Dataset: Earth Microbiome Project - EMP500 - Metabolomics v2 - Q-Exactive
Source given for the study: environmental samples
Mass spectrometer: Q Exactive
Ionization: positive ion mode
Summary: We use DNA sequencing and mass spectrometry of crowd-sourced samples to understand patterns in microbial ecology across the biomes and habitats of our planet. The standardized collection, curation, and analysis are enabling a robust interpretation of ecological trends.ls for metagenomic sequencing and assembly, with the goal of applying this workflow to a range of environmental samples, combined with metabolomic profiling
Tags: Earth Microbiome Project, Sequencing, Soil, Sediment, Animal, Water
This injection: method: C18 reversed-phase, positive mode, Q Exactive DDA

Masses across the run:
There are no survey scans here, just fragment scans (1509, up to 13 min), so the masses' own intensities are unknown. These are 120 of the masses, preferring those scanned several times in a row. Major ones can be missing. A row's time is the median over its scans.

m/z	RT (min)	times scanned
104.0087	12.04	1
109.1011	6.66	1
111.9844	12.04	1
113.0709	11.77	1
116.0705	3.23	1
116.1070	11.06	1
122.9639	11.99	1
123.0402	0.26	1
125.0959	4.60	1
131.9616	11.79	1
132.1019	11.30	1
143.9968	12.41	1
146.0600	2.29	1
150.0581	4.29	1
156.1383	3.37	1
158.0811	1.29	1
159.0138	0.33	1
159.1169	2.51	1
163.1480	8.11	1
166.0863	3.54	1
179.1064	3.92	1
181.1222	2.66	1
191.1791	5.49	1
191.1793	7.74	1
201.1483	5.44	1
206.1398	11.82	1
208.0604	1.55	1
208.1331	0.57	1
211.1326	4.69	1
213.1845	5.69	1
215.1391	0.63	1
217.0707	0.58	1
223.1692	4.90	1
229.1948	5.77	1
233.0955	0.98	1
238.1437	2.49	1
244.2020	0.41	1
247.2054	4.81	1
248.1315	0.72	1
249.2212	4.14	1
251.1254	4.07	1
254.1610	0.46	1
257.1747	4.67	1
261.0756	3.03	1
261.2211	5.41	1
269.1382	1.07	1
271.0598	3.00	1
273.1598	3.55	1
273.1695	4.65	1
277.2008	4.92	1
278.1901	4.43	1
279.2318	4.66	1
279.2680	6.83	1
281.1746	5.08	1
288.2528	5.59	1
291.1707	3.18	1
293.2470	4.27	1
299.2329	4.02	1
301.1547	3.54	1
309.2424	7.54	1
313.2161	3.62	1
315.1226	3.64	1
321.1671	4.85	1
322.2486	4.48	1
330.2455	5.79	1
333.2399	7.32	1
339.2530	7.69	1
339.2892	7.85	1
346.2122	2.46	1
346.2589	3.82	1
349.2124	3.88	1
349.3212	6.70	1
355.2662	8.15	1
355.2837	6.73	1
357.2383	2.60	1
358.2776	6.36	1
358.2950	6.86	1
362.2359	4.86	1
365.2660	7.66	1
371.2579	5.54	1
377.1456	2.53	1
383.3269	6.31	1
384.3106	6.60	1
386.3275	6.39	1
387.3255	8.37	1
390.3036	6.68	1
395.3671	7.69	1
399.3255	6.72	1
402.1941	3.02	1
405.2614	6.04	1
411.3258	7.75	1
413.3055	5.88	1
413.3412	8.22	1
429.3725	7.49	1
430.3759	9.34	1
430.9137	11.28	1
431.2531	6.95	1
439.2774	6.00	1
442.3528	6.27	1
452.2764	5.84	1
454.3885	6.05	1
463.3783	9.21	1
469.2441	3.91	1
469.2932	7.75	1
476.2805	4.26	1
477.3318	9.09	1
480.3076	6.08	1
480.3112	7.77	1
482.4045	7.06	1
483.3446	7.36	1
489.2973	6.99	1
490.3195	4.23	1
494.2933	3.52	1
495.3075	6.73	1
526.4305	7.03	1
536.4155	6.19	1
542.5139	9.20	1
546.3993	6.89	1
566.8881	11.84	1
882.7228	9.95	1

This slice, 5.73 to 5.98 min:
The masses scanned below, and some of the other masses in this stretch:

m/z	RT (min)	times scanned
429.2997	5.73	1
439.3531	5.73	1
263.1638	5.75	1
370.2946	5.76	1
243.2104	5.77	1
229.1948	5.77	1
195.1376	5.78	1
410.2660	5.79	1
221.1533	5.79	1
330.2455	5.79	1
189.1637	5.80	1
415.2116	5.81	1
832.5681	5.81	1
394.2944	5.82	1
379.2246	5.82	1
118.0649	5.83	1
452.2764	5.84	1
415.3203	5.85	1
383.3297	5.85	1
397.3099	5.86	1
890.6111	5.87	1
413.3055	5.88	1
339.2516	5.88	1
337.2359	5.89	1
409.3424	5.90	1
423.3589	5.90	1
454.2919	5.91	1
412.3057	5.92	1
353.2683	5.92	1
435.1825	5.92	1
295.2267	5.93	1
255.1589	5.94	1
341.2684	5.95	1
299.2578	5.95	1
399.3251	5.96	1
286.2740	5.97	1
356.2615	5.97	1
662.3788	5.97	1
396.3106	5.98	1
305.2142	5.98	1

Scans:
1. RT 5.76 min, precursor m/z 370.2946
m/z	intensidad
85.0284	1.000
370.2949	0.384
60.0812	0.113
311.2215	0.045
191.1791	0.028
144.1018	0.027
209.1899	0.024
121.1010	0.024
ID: Ion C21H40NO4+, likely [M]+ of C21H40NO4; structure open. Estimated probability 0.89. Likely class: Fatty Acyls.
Peak assignments: 370.2949 C21H40NO4+ (precursor); 311.2215 C18H31O4+ (loss of C3H9N); 85.0284 C4H5O2+; 60.0812 C3H10N+

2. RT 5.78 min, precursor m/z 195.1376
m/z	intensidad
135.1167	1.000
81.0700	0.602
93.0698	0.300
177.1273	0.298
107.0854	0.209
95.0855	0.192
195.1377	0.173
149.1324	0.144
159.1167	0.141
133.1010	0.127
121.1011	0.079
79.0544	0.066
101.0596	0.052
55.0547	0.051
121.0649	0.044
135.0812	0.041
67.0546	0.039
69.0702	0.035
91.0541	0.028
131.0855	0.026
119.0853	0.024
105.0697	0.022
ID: Composition C12H19O2+; not identified further. Estimated probability 1.00.
Peak assignments: 195.1377 C12H19O2+ (precursor); 177.1273 C12H17O+ (loss of H2O); 159.1167 C12H15+ (loss of 2 H2O); 149.1324 C11H17+ (loss of CH2O2); 135.1167 C10H15+ (loss of C2H4O2); 135.0812 C9H11O+ (loss of C3H8O); 133.1010 C10H13+ (loss of C2H6O2); 121.0649 C8H9O+ (loss of C4H10O); 107.0854 C8H11+ (loss of C4H8O2); 101.0596 C5H9O2+ (loss of C7H10); 95.0855 C7H11+ (loss of C5H8O2); 93.0698 C7H9+ (loss of C5H10O2); 81.0700 C6H9+ (loss of C6H10O2); 79.0544 C6H7+ (loss of C6H12O2); 55.0547 C4H7+ (loss of C8H12O2)

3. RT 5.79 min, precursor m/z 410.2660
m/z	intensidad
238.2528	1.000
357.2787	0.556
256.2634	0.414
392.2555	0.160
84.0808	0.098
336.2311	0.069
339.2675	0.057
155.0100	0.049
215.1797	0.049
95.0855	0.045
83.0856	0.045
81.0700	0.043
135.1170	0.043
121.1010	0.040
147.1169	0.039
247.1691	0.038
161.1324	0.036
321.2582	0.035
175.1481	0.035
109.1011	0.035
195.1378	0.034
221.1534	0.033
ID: Ion C19H41NO6P+, likely [M+H]+ of C19H40NO6P; structure open. Estimated probability 0.73.
Peak assignments: 392.2555 C19H39NO5P+ (loss of H2O); 256.2634 C16H34NO+ (loss of C3H7O5P); 238.2528 C16H32N+ (loss of C3H9O6P); 215.1797 C16H23+; 155.0100 C3H8O5P+; 135.1170 C10H15+; 95.0855 C7H11+; 84.0808 C5H10N+; 83.0856 C6H11+; 81.0700 C6H9+

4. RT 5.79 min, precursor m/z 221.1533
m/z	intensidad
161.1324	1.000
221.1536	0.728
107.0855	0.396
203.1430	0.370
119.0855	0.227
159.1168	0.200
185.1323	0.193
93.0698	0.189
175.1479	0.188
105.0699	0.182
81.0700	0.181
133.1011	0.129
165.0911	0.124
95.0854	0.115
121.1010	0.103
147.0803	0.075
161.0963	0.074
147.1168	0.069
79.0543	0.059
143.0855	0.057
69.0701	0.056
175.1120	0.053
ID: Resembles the [M+H-H2O]+ spectrum of Walleminone (C=C1CC(O)C(O)C(C)C(=O)CC2C1CC2(C)C, m/z 235.1693); the precursor differs by -CH2. That gives C14H21O2+. The formula is firmer than the structure.
Peak assignments: 221.1536 C14H21O2+ (precursor); 203.1430 C14H19O+ (loss of H2O); 185.1323 C14H17+ (loss of 2 H2O); 175.1479 C13H19+ (loss of CH2O2); 175.1120 C12H15O+ (loss of C2H6O); 165.0911 C10H13O2+ (loss of C4H8); 161.1324 C12H17+ (loss of C2H4O2); 161.0963 C11H13O+ (loss of C3H8O); 159.1168 C12H15+ (loss of C2H6O2); 147.1168 C11H15+ (loss of C3H6O2); 147.0803 C10H11O+ (loss of C4H10O); 143.0855 C11H11+; 133.1011 C10H13+ (loss of C4H8O2); 119.0855 C9H11+ (loss of C5H10O2); 107.0855 C8H11+ (loss of C6H10O2); 105.0699 C8H9+ (loss of C6H12O2); 95.0854 C7H11+ (loss of C7H10O2); 93.0698 C7H9+ (loss of C7H12O2); 81.0700 C6H9+ (loss of C8H12O2); 79.0543 C6H7+ (loss of C8H14O2); 69.0701 C5H9+ (loss of C9H12O2)

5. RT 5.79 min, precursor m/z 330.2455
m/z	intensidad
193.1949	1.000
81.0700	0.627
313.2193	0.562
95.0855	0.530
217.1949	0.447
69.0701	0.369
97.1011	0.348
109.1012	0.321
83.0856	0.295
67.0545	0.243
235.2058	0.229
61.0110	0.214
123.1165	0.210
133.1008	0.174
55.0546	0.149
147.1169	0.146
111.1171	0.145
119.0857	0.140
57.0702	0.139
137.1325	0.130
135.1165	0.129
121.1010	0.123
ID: Formula candidates: C18H36NO2S+ 0.42. Mass differences fit NH3 to 313.2193. Fragments with one fitting formula: 137.1325 C10H17+, 123.1165 C9H15+, 119.0857 C9H11+, 111.1171 C8H15+, 109.1012 C8H13+, 97.1011 C7H13+, 95.0855 C7H11+, 83.0856 C6H11+, 81.0700 C6H9+, 69.0701 C5H9+, 67.0545 C5H7+, 57.0702 C4H9+, 55.0546 C4H7+.

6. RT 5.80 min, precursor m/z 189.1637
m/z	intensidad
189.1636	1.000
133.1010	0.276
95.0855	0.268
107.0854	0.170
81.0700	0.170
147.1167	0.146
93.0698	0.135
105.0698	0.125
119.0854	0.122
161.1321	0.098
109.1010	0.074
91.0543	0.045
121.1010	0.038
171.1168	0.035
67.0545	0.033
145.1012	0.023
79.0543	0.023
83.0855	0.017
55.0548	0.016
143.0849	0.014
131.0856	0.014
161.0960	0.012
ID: Composition C14H21+; not identified further. Estimated probability 1.00.
Peak assignments: 189.1636 C14H21+ (precursor); 161.1321 C12H17+ (loss of C2H4); 147.1167 C11H15+ (loss of C3H6); 145.1012 C11H13+ (loss of C3H8); 133.1010 C10H13+ (loss of C4H8); 131.0856 C10H11+ (loss of C4H10); 119.0854 C9H11+ (loss of C5H10); 109.1010 C8H13+ (loss of C6H8); 107.0854 C8H11+ (loss of C6H10); 105.0698 C8H9+ (loss of C6H12); 95.0855 C7H11+ (loss of C7H10); 93.0698 C7H9+ (loss of C7H12); 91.0543 C7H7+ (loss of C7H14); 83.0855 C6H11+ (loss of C8H10); 81.0700 C6H9+ (loss of C8H12); 79.0543 C6H7+ (loss of C8H14); 67.0545 C5H7+ (loss of C9H14); 55.0548 C4H7+ (loss of C10H14)

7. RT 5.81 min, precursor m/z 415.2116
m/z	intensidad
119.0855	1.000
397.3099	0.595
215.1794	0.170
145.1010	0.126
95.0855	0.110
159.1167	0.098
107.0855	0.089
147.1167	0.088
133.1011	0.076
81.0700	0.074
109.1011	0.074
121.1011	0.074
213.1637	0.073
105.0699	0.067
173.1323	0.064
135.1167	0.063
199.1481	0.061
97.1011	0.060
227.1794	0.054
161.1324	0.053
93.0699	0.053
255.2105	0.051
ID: Tentative composition C24H31O6+. Estimated probability 0.63.
Peak assignments: 255.2105 C19H27+ (loss of C5H4O6); 227.1794 C17H23+ (loss of C7H8O6); 215.1794 C16H23+; 213.1637 C16H21+; 199.1481 C15H19+; 173.1323 C13H17+; 161.1324 C12H17+; 159.1167 C12H15+; 147.1167 C11H15+; 145.1010 C11H13+; 135.1167 C10H15+; 133.1011 C10H13+; 119.0855 C9H11+; 109.1011 C8H13+; 107.0855 C8H11+; 105.0699 C8H9+; 97.1011 C7H13+; 95.0855 C7H11+; 93.0699 C7H9+; 81.0700 C6H9+

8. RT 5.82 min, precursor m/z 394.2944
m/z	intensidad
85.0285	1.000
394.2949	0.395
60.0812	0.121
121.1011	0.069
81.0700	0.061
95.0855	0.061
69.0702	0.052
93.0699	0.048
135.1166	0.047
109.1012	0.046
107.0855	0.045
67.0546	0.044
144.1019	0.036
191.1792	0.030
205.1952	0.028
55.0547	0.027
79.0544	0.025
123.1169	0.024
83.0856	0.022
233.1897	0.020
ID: Fragments are those of a acylcarnitine. Mass fits CAR 16:3, C23H39NO4, as [M+H]+.
Peak assignments: 394.2949 C23H40NO4+ (precursor); 135.1166 C10H15+; 109.1012 C8H13+; 107.0855 C8H11+; 95.0855 C7H11+; 93.0699 C7H9+; 85.0285 C4H5O2+; 81.0700 C6H9+; 69.0702 C5H9+; 67.0546 C5H7+; 60.0812 C3H10N+

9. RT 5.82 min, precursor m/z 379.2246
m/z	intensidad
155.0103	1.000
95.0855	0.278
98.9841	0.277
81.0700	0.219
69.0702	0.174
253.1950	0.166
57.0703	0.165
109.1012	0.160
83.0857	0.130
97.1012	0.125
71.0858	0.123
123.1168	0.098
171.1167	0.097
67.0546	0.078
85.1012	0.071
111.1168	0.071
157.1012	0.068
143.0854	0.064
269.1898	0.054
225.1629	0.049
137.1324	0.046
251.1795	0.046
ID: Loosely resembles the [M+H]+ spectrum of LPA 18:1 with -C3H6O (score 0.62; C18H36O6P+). Formula candidates: C18H36O6P+ 0.13. Fragments with one fitting formula: 171.1167 C13H15+, 157.1012 C12H13+, 143.0854 C11H11+, 123.1168 C9H15+, 111.1168 C8H15+, 109.1012 C8H13+, 97.1012 C7H13+, 95.0855 C7H11+, 85.1012 C6H13+, 83.0857 C6H11+, 81.0700 C6H9+, 71.0858 C5H11+, 69.0702 C5H9+, 67.0546 C5H7+, 57.0703 C4H9+.

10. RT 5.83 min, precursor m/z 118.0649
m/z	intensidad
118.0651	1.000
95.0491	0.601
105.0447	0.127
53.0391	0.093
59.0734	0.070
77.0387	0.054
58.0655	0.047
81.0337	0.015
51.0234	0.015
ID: Tentative composition C8H8N+.

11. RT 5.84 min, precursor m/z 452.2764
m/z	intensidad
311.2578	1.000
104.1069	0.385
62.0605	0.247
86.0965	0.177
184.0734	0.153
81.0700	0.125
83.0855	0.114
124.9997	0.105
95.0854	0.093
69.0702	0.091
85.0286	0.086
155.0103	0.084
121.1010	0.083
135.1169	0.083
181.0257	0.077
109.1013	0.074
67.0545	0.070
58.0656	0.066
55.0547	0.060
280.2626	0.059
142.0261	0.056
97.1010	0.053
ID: Composition C21H43NO7P+; not identified further. Estimated probability 1.00. Likely class: Glycerophospholipids.
Peak assignments: 311.2578 C19H35O3+ (loss of C2H8NO4P); 280.2626 C18H34NO+ (loss of C3H9O6P); 184.0734 C5H15NO4P+; 181.0257 C5H10O5P+; 155.0103 C3H8O5P+; 142.0261 C2H9NO4P+; 135.1169 C10H15+; 124.9997 C2H6O4P+; 109.1013 C8H13+; 104.1069 C5H14NO+; 97.1010 C7H13+; 95.0854 C7H11+; 86.0965 C5H12N+; 85.0286 C4H5O2+; 83.0855 C6H11+; 81.0700 C6H9+; 69.0702 C5H9+; 67.0545 C5H7+; 62.0605 C2H8NO+; 58.0656 C3H8N+; 55.0547 C4H7+

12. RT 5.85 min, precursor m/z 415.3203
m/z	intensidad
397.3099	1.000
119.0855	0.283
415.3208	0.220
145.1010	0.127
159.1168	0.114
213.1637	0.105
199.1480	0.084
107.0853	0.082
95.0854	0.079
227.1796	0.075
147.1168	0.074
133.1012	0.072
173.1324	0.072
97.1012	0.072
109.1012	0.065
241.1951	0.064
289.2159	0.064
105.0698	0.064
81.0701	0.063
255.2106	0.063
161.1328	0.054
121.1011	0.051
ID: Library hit: trihydroxycholestanoic acid; C27H46O5; [M+H-2H2O]+; CC(CCCC(C)C1CCC2C3C(O)CC4CC(O)CCC4(C)C3CC(O)C12C)C(=O)O. Belongs to Steroids and steroid derivatives.
Peak assignments: 415.3208 C27H43O3+ (precursor); 397.3099 C27H41O2+ (loss of H2O); 289.2159 C19H29O2+ (loss of C8H14O); 255.2106 C19H27+ (loss of C8H16O3); 241.1951 C18H25+ (loss of C9H18O3); 227.1796 C17H23+ (loss of C10H20O3); 213.1637 C16H21+; 199.1480 C15H19+; 173.1324 C13H17+; 161.1328 C12H17+; 159.1168 C12H15+; 147.1168 C11H15+; 145.1010 C11H13+; 133.1012 C10H13+; 119.0855 C9H11+; 109.1012 C8H13+; 107.0853 C8H11+; 105.0698 C8H9+; 95.0854 C7H11+

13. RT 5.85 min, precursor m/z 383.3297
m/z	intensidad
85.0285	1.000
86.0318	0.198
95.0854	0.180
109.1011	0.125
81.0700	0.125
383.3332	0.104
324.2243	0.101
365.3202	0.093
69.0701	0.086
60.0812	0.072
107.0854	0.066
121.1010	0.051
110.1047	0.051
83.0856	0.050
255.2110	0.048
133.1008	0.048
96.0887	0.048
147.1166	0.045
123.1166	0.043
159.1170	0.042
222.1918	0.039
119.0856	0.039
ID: Composition C27H43O+; not identified further. A better scan would help confirm this. Some main peaks are unassigned, so the spectrum may be mixed.

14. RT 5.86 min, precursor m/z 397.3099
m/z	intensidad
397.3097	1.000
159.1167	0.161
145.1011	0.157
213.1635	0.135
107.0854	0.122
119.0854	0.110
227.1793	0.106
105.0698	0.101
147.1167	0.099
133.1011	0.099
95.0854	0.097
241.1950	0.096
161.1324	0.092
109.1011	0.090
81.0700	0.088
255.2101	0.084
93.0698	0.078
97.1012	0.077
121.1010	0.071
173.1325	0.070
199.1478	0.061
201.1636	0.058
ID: Composition C27H41O2+; not identified further. Estimated probability 1.00. Likely class: Steroids and steroid derivatives.
Peak assignments: 397.3097 C27H41O2+ (precursor); 255.2101 C19H27+ (loss of C8H14O2); 241.1950 C18H25+ (loss of C9H16O2); 227.1793 C17H23+ (loss of C10H18O2); 213.1635 C16H21+ (loss of C11H20O2); 201.1636 C15H21+ (loss of C12H20O2); 199.1478 C15H19+ (loss of C12H22O2); 173.1325 C13H17+; 161.1324 C12H17+; 159.1167 C12H15+; 147.1167 C11H15+; 145.1011 C11H13+; 133.1011 C10H13+; 119.0854 C9H11+; 109.1011 C8H13+; 107.0854 C8H11+; 105.0698 C8H9+; 97.1012 C7H13+; 95.0854 C7H11+; 93.0698 C7H9+; 81.0700 C6H9+

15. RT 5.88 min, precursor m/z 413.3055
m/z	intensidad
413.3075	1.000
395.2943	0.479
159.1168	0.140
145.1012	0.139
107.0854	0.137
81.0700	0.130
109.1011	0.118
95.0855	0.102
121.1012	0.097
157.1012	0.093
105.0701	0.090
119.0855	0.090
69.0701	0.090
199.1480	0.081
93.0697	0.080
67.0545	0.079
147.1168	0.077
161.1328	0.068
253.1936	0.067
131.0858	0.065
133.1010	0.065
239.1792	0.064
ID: Mass differences fit H2O to 395.2943. Fragments with one fitting formula: 161.1328 C12H17+, 159.1168 C12H15+, 157.1012 C12H13+, 147.1168 C11H15+, 145.1012 C11H13+, 133.1010 C10H13+, 131.0858 C10H11+, 119.0855 C9H11+, 109.1011 C8H13+, 107.0854 C8H11+, 105.0701 C8H9+, 95.0855 C7H11+, 93.0697 C7H9+, 81.0700 C6H9+, 69.0701 C5H9+, 67.0545 C5H7+.

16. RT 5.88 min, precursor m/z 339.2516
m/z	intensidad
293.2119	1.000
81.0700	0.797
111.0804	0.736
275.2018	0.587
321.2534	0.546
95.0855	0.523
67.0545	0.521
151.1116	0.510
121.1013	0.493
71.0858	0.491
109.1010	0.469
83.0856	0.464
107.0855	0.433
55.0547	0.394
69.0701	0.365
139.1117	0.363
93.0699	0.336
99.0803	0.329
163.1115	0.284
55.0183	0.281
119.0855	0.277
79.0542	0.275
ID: Fragments with one fitting formula: 163.1115 C11H15O+, 151.1116 C10H15O+, 139.1117 C9H15O+, 119.0855 C9H11+, 111.0804 C7H11O+, 109.1010 C8H13+, 107.0855 C8H11+, 99.0803 C6H11O+, 95.0855 C7H11+, 93.0699 C7H9+, 83.0856 C6H11+, 81.0700 C6H9+, 79.0542 C6H7+, 71.0858 C5H11+, 69.0701 C5H9+, 67.0545 C5H7+, 55.0183 C3H3O+.

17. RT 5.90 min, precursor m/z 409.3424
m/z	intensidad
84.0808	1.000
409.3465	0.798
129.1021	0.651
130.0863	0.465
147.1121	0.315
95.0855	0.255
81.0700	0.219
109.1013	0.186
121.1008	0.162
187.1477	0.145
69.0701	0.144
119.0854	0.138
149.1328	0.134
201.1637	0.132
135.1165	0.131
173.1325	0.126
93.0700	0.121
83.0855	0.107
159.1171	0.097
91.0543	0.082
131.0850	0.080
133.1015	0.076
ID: [M+H]+ of C24H44N2O3. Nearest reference: FA 18:2 amide of lysine; the fit is partial. Belongs to N-acyl amide.
Peak assignments: 409.3465 C24H45N2O3+ (precursor); 201.1637 C15H21+; 187.1477 C14H19+; 173.1325 C13H17+; 159.1171 C12H15+; 147.1121 C6H15N2O2+; 135.1165 C10H15+; 133.1015 C10H13+; 131.0850 C10H11+; 130.0863 C6H12NO2+; 129.1021 C6H13N2O+; 119.0854 C9H11+; 109.1013 C8H13+; 95.0855 C7H11+; 93.0700 C7H9+; 91.0543 C7H7+; 84.0808 C5H10N+; 83.0855 C6H11+; 81.0700 C6H9+

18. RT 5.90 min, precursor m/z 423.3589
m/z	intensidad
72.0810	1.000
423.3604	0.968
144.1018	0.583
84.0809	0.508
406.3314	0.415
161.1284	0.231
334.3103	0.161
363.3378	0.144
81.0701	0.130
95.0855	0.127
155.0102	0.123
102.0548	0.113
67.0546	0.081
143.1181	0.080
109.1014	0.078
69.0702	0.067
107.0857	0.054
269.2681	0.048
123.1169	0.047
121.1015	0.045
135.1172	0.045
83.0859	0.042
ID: Ion C25H47N2O3+, likely [M+H]+ of C25H46N2O3; structure open. Estimated probability 0.92.
Peak assignments: 423.3604 C25H47N2O3+ (precursor); 406.3314 C25H44NO3+ (loss of NH3); 363.3378 C23H43N2O+ (loss of C2H4O2); 334.3103 C22H40NO+ (loss of C3H7NO2); 161.1284 C7H17N2O2+; 144.1018 C7H14NO2+; 143.1181 C7H15N2O+; 135.1172 C10H15+; 123.1169 C9H15+; 109.1014 C8H13+; 107.0857 C8H11+; 102.0548 C4H8NO2+; 95.0855 C7H11+; 84.0809 C5H10N+; 83.0859 C6H11+; 81.0701 C6H9+; 72.0810 C4H10N+; 69.0702 C5H9+; 67.0546 C5H7+

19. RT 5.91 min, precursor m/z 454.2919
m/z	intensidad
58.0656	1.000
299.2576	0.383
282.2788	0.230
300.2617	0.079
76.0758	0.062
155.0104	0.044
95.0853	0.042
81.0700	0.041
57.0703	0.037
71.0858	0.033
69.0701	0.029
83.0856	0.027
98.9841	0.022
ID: Ion C21H45NO7P+, likely [M+H]+ of C21H44NO7P; structure open. Estimated probability 0.97. Likely class: Glycerophospholipids.
Peak assignments: 299.2576 C18H35O3+ (loss of C3H10NO4P); 282.2788 C18H36NO+ (loss of C3H9O6P); 155.0104 C3H8O5P+; 95.0853 C7H11+; 81.0700 C6H9+; 76.0758 C3H10NO+; 58.0656 C3H8N+
Structure candidates for C21H44NO7P [M+H]+, most likely first: CCC(C)CCCCCCCCCCC(=O)OCC(O)COP(=O)(O)OCCNC, p=14%; CCCCCCCCCCCCCCC(=O)OCC(O)COP(=O)(O)OCCNC (in silico), p=12%; not listed, p=74%

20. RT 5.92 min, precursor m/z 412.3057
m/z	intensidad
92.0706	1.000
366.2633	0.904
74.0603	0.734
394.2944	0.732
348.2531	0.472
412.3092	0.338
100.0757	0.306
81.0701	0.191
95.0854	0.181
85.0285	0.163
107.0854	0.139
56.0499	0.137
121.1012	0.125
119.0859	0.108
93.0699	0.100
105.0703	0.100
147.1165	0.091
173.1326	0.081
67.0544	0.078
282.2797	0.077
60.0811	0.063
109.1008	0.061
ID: Ion C23H42NO5+, likely [M+H]+ of C23H41NO5; structure open. Estimated probability 0.78.
Peak assignments: 412.3092 C23H42NO5+ (precursor); 394.2944 C23H40NO4+ (loss of H2O); 366.2633 C21H36NO4+ (loss of C2H6O); 348.2531 C21H34NO3+; 282.2797 C18H36NO+ (loss of C5H6O4); 173.1326 C13H17+; 147.1165 C11H15+; 119.0859 C9H11+; 109.1008 C8H13+; 107.0854 C8H11+; 105.0703 C8H9+; 100.0757 C5H10NO+; 95.0854 C7H11+; 93.0699 C7H9+; 92.0706 C3H10NO2+; 85.0285 C4H5O2+; 81.0701 C6H9+; 74.0603 C3H8NO+; 67.0544 C5H7+; 60.0811 C3H10N+; 56.0499 C3H6N+
Structure candidates for C23H41NO5 [M+H]+, most likely first: CCCCCC(O)C=CC1CCC(=O)C1CCCCCCC(=O)NC(CO)CO (in silico), p=14%; not listed, p=86%

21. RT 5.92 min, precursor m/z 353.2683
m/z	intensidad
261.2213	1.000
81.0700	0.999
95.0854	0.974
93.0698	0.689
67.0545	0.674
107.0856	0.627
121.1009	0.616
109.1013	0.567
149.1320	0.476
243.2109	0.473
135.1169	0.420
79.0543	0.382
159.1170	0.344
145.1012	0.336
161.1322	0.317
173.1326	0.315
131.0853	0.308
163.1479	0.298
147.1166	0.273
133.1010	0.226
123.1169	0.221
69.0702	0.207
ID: Tentatively the lipid MG 18:3 (C21H36O4, [M+H]+). Estimated probability 0.57.
Peak assignments: 261.2213 C18H29O+ (loss of C3H8O3); 243.2109 C18H27+; 173.1326 C13H17+; 163.1479 C12H19+ (loss of C9H18O4); 161.1322 C12H17+ (loss of C9H20O4); 159.1170 C12H15+; 149.1320 C11H17+; 147.1166 C11H15+; 145.1012 C11H13+; 135.1169 C10H15+; 133.1010 C10H13+; 131.0853 C10H11+; 123.1169 C9H15+; 109.1013 C8H13+; 107.0856 C8H11+; 95.0854 C7H11+; 93.0698 C7H9+; 81.0700 C6H9+; 79.0543 C6H7+; 69.0702 C5H9+; 67.0545 C5H7+

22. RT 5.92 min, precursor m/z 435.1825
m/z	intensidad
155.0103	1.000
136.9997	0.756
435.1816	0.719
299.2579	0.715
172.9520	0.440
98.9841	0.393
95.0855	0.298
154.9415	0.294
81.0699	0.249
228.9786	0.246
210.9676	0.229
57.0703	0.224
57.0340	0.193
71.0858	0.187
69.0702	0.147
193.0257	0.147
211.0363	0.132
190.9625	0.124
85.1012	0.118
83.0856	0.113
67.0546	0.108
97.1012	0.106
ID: Fragments with one fitting formula: 97.1012 C7H13+, 95.0855 C7H11+, 85.1012 C6H13+, 83.0856 C6H11+, 81.0699 C6H9+, 71.0858 C5H11+, 69.0702 C5H9+, 67.0546 C5H7+, 57.0703 C4H9+.

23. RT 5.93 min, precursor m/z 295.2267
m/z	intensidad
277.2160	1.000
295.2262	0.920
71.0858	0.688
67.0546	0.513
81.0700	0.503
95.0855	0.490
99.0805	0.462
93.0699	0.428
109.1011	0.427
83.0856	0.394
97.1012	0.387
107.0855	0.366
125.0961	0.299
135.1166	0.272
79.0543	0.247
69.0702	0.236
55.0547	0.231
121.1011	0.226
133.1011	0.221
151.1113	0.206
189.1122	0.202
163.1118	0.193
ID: Composition C18H31O3+; not identified further. Estimated probability 1.00.
Peak assignments: 295.2262 C18H31O3+ (precursor); 277.2160 C18H29O2+ (loss of H2O); 163.1118 C11H15O+ (loss of C7H16O2); 151.1113 C10H15O+ (loss of C8H16O2); 135.1166 C10H15+ (loss of C8H16O3); 133.1011 C10H13+ (loss of C8H18O3); 125.0961 C8H13O+ (loss of C10H18O2); 109.1011 C8H13+ (loss of C10H18O3); 107.0855 C8H11+ (loss of C10H20O3); 99.0805 C6H11O+ (loss of C12H20O2); 97.1012 C7H13+ (loss of C11H18O3); 95.0855 C7H11+; 93.0699 C7H9+; 83.0856 C6H11+; 81.0700 C6H9+; 79.0543 C6H7+; 71.0858 C5H11+; 69.0702 C5H9+; 67.0546 C5H7+; 55.0547 C4H7+

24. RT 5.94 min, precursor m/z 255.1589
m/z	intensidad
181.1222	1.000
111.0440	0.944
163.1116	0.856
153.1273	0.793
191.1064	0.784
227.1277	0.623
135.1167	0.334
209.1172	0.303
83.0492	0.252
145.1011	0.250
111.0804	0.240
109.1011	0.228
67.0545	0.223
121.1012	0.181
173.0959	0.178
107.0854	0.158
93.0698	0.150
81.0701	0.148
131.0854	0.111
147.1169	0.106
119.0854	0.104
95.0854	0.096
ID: Ion C14H23O4+, likely [M+H]+ of C14H22O4; structure open. Estimated probability 0.97.
Peak assignments: 227.1277 C12H19O4+ (loss of C2H4); 209.1172 C12H17O3+ (loss of C2H6O); 191.1064 C12H15O2+; 181.1222 C11H17O2+ (loss of C3H6O2); 173.0959 C12H13O+; 163.1116 C11H15O+ (loss of C3H8O3); 153.1273 C10H17O+ (loss of C4H6O3); 147.1169 C11H15+ (loss of C3H8O4); 145.1011 C11H13+; 135.1167 C10H15+ (loss of C4H8O4); 131.0854 C10H11+; 119.0854 C9H11+ (loss of C5H12O4); 111.0804 C7H11O+ (loss of C7H12O3); 111.0440 C6H7O2+ (loss of C8H16O2); 109.1011 C8H13+ (loss of C6H10O4); 107.0854 C8H11+ (loss of C6H12O4); 95.0854 C7H11+ (loss of C7H12O4); 93.0698 C7H9+ (loss of C7H14O4); 83.0492 C5H7O+ (loss of C9H16O3); 81.0701 C6H9+ (loss of C8H14O4); 67.0545 C5H7+ (loss of C9H16O4)
Structure candidates for C14H22O4 [M+H]+, most likely first: ethyl 7-(3-hydroxy-5-oxocyclopenten-1-yl)heptanoate, CCOC(=O)CCCCCCC1=CC(O)CC1=O, p=6%; ethyl 7-(2,5-dioxocyclopentyl)heptanoate, CCOC(=O)CCCCCCC1C(=O)CCC1=O, p=6%; not listed, p=88%

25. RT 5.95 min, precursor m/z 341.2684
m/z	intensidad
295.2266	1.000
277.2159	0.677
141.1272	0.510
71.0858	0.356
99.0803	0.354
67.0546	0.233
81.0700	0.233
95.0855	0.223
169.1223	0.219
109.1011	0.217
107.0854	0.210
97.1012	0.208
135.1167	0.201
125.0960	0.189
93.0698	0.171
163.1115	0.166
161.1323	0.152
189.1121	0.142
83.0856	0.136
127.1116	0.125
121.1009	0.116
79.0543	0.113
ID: Ion C20H37O4+, likely [M+H]+ of C20H36O4; structure open. Estimated probability 0.93.
Peak assignments: 295.2266 C18H31O3+ (loss of C2H6O); 277.2159 C18H29O2+; 189.1121 C9H17O4+ (loss of C11H20); 169.1223 C10H17O2+ (loss of C10H20O2); 163.1115 C11H15O+; 161.1323 C12H17+; 141.1272 C9H17O+; 135.1167 C10H15+; 127.1116 C8H15O+; 125.0960 C8H13O+; 109.1011 C8H13+; 107.0854 C8H11+; 99.0803 C6H11O+; 97.1012 C7H13+; 95.0855 C7H11+; 93.0698 C7H9+; 83.0856 C6H11+; 81.0700 C6H9+; 79.0543 C6H7+; 71.0858 C5H11+; 67.0546 C5H7+

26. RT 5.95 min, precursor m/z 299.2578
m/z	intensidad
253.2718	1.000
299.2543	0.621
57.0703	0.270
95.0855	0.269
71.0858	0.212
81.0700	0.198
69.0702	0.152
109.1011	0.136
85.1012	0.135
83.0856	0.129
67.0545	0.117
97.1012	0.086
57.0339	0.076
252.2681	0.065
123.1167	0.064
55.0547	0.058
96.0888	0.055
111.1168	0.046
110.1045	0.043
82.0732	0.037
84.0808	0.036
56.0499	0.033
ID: Fragments with one fitting formula: 123.1167 C9H15+, 109.1011 C8H13+, 97.1012 C7H13+, 95.0855 C7H11+, 85.1012 C6H13+, 83.0856 C6H11+, 81.0700 C6H9+, 71.0858 C5H11+, 69.0702 C5H9+, 67.0545 C5H7+, 57.0339 C3H5O+, 55.0547 C4H7+.

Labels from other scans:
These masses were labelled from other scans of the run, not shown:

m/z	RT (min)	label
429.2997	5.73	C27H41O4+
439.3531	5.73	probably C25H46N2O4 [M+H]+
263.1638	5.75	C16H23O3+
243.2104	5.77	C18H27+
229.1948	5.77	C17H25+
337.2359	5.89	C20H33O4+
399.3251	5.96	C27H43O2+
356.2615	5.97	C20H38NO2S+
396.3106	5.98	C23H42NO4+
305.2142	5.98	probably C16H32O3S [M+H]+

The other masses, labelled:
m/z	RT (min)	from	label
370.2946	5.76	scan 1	probably C21H40NO4 [M]+
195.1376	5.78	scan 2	C12H19O2+
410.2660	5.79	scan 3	probably C19H40NO6P [M+H]+
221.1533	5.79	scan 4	C14H21O2+
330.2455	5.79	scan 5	no label
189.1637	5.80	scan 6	C14H21+
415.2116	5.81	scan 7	tentatively C24H31O6+
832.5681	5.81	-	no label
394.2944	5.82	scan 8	CAR 16:3, C23H39NO4 [M+H]+
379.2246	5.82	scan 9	no label
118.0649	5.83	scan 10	tentatively C8H8N+
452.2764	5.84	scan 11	C21H43NO7P+
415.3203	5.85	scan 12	putatively trihydroxycholestanoic acid, C27H46O5 [M+H-2H2O]+
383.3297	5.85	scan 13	probably C27H43O+ (the spectrum may be mixed)
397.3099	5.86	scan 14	C27H41O2+
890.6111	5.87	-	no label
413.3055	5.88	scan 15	no label
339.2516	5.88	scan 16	no label
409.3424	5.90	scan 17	tentatively FA 18:2 amide of lysine or an isomer, C24H44N2O3 [M+H]+
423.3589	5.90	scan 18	probably C25H46N2O3 [M+H]+
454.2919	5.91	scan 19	probably C21H44NO7P [M+H]+
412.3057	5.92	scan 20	probably C23H41NO5 [M+H]+
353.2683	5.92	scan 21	tentatively MG 18:3, C21H36O4 [M+H]+
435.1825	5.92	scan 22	no label
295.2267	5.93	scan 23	C18H31O3+
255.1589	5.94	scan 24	probably C14H22O4 [M+H]+
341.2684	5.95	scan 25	probably C20H36O4 [M+H]+
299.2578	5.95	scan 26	no label
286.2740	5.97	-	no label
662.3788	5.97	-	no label